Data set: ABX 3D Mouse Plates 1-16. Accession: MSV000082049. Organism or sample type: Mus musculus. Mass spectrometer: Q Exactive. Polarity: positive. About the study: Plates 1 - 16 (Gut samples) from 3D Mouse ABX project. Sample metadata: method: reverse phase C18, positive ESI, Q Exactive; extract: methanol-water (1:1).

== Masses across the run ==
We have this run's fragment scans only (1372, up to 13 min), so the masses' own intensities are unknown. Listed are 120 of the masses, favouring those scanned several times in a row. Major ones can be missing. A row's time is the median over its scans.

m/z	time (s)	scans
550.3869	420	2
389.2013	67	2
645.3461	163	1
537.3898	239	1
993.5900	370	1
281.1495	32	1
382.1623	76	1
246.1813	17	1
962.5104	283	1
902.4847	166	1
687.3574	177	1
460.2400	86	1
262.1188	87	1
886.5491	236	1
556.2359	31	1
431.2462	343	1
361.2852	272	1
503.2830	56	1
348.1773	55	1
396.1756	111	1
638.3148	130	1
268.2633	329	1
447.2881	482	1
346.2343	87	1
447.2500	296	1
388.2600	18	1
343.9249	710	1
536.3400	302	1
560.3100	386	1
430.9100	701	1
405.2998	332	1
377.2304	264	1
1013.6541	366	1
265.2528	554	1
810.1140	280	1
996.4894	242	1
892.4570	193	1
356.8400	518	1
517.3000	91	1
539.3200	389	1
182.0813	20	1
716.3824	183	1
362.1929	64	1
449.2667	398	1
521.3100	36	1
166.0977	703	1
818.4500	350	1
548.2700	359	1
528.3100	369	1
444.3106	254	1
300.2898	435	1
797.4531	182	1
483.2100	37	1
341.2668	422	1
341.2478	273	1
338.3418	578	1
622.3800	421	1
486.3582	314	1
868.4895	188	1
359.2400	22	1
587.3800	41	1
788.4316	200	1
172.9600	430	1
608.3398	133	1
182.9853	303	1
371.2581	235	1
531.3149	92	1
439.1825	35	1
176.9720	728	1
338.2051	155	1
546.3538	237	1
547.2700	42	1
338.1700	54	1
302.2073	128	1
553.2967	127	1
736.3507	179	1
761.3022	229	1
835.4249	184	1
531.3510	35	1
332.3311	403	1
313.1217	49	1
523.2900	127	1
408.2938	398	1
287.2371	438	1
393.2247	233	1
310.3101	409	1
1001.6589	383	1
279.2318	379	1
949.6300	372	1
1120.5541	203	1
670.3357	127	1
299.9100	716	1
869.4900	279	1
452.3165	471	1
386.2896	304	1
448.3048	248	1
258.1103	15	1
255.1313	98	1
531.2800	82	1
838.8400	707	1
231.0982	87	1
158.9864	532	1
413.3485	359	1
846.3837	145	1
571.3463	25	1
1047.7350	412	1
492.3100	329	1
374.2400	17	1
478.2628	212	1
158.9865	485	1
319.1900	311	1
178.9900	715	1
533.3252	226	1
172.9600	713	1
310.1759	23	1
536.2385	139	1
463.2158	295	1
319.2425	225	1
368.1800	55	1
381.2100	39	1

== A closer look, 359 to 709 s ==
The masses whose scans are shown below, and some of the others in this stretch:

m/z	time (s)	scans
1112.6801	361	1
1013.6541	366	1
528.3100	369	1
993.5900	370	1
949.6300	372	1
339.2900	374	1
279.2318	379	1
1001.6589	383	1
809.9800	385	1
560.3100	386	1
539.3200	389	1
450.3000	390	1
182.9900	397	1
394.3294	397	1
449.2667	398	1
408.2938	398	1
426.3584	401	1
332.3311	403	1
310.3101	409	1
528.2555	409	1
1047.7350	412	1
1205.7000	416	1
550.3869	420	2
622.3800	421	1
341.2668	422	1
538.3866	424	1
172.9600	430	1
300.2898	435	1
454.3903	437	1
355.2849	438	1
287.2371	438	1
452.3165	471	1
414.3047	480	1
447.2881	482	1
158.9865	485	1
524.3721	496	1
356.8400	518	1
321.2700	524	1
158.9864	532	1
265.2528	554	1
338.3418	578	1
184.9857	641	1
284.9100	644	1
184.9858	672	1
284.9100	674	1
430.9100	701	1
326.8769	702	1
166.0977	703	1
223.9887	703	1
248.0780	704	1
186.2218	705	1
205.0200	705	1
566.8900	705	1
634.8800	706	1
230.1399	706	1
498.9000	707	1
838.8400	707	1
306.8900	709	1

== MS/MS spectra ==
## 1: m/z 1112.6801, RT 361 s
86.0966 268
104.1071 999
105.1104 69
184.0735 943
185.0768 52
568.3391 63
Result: Low-mass fragments fit 104.1071 C5H14NO+, 86.0966 C5H12N+. Possible markers: 104.1071 (choline). No confident formula. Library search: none.

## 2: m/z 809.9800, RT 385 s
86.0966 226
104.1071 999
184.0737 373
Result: Low-mass fragments fit 104.1071 C5H14NO+, 86.0966 C5H12N+. Possible markers: 104.1071 (choline). No confident formula. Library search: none.

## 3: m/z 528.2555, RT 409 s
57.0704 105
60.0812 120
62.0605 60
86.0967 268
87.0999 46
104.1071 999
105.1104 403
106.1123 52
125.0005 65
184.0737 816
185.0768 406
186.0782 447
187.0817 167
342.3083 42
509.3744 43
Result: Low-mass fragments fit 104.1071 C5H14NO+, 86.0967 C5H12N+, 62.0605 C2H8NO+, 60.0812 C3H10N+, 57.0704 C4H9+. Possible markers: 104.1071 (choline). No confident formula. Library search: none.

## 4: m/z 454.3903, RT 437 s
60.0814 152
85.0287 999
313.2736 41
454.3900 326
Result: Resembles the [M+H]+ spectrum of CAR 16:0 (m/z 400.3421); the precursor differs by +C4H6. (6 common, 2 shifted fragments) That gives C27H51NO4 ([M+H]+).
Annotated peaks: 454.3900 C27H52NO4+ precursor | 85.0287 C4H5O2+ | 60.0814 C3H10N+

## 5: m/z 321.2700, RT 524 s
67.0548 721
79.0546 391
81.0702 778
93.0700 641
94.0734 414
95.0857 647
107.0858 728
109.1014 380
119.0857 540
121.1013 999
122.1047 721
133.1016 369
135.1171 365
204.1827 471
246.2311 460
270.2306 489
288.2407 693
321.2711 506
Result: Tentatively the lipid FA 20:3;O methyl ester (C21H36O3, [M+H-H2O]+). What was isolated is the M+2 isotope of that ion. Estimated probability 0.59.

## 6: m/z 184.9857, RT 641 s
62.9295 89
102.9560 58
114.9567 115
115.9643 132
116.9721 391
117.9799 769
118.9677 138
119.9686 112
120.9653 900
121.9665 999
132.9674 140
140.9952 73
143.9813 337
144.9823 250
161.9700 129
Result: Likely inorganic or metal-containing ion. Estimated probability 0.80.

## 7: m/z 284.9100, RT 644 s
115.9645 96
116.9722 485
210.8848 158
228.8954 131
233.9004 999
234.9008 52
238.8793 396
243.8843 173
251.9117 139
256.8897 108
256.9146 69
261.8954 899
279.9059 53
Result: Likely inorganic or metal-containing ion. Estimated probability 0.80.

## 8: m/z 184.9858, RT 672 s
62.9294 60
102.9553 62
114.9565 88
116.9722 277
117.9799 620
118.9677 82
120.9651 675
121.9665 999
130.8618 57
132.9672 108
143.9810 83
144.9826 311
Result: Likely inorganic or metal-containing ion. Estimated probability 0.80.

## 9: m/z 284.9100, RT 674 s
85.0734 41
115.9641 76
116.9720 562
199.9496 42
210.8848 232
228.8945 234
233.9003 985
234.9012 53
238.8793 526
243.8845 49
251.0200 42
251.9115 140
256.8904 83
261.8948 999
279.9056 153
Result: Likely inorganic or metal-containing ion. Estimated probability 0.80.

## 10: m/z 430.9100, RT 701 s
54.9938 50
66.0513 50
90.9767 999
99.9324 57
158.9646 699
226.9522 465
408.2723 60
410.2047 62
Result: Likely salt cluster ion. Estimated probability 0.80.

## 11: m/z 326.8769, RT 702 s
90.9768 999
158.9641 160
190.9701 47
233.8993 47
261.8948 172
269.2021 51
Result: Likely inorganic or metal-containing ion. Estimated probability 0.80.

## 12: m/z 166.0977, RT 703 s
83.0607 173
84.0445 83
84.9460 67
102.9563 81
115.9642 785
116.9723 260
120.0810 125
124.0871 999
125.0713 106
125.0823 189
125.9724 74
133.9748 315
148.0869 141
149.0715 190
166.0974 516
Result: The ion is C8H12N3O+. This scan alone may not settle the call.

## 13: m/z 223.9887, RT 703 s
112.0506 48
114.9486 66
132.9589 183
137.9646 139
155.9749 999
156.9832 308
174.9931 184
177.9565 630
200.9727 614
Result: Likely inorganic or metal-containing ion. Estimated probability 0.80.

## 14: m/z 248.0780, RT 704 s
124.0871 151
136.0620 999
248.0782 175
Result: Likely formula C10H9N5O3 ([M+H]+, ion C10H10N5O3+). This scan alone may not settle the call. Estimated probability 0.77.
Annotated peaks: 248.0782 C10H10N5O3+ precursor | 136.0620 C5H6N5+

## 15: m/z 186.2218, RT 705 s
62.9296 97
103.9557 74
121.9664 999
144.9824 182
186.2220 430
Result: Ion formula probably C12H28N+. Some main peaks are unassigned, so the spectrum may be mixed.

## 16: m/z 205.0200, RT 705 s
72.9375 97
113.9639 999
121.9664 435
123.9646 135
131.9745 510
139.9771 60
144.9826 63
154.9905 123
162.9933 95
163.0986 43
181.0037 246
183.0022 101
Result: Likely inorganic or metal-containing ion. This scan alone may not settle the call. Estimated probability 0.78.

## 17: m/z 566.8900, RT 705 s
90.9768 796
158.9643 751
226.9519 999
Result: Likely salt cluster ion. Estimated probability 0.80.

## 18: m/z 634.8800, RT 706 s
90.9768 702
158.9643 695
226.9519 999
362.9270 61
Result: Likely salt cluster ion. Estimated probability 0.80.

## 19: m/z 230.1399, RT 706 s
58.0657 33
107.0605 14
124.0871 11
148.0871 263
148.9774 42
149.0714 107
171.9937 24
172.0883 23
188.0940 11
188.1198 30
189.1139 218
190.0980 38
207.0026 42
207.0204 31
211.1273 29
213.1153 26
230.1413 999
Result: Ion formula probably C12H16N5+. Estimated probability 0.56.
Annotated peaks: 230.1413 C12H16N5+ precursor | 189.1139 C10H13N4+ loss of C2H3N | 188.0940 C9H10N5+ loss of C3H6 | 148.0871 C8H10N3+ loss of C4H6N2 | 124.0871 C6H10N3+ | 107.0605 C6H7N2+ | 58.0657 C3H8N+

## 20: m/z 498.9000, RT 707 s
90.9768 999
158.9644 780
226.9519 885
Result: Likely salt cluster ion. Estimated probability 0.96.

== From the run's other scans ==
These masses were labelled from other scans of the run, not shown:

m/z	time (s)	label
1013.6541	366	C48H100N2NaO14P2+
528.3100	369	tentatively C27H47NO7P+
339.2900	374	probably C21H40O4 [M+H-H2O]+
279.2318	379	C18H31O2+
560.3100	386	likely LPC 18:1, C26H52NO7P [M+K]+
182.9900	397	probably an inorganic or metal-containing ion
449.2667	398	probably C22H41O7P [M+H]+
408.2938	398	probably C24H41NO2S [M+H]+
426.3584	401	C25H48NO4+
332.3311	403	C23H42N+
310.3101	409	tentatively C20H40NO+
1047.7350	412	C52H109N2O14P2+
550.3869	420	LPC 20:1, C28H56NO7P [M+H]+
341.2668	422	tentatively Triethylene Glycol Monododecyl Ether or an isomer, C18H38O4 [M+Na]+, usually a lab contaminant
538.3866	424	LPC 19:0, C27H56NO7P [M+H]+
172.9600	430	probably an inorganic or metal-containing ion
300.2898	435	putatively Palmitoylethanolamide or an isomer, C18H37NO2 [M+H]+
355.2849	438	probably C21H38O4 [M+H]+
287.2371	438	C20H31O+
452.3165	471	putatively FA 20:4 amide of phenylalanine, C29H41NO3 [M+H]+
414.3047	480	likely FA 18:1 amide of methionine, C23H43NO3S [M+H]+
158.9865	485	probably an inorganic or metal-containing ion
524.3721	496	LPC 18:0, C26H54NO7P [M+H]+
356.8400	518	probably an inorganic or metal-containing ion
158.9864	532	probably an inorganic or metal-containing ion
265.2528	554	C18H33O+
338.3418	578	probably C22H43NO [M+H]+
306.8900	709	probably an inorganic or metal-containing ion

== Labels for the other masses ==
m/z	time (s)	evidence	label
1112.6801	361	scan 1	no label
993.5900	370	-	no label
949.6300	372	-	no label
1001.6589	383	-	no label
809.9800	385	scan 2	no label
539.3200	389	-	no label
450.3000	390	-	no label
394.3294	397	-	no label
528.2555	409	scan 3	no label
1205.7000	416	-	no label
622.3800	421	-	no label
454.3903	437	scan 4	probably C27H51NO4 [M+H]+
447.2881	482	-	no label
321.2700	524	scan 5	perhaps an isotope peak of C21H35O2+
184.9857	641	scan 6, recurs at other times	probably an inorganic or metal-containing ion (perhaps background, or a peak's tail)
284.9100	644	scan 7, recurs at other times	probably an inorganic or metal-containing ion (perhaps background, or a peak's tail)
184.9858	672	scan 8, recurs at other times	probably an inorganic or metal-containing ion (perhaps background, or a peak's tail)
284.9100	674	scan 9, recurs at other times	probably an inorganic or metal-containing ion (perhaps background, or a peak's tail)
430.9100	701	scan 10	probably a salt cluster ion
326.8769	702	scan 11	probably an inorganic or metal-containing ion
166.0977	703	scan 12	probably C8H12N3O+
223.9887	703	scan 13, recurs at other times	probably an inorganic or metal-containing ion (perhaps background, or a peak's tail)
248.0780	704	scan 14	probably C10H9N5O3 [M+H]+
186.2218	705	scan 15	tentatively C12H28N+ (the spectrum may be mixed)
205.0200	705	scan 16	probably an inorganic or metal-containing ion
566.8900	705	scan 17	probably a salt cluster ion
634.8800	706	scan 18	probably a salt cluster ion
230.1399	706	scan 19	tentatively C12H16N5+
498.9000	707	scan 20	probably a salt cluster ion
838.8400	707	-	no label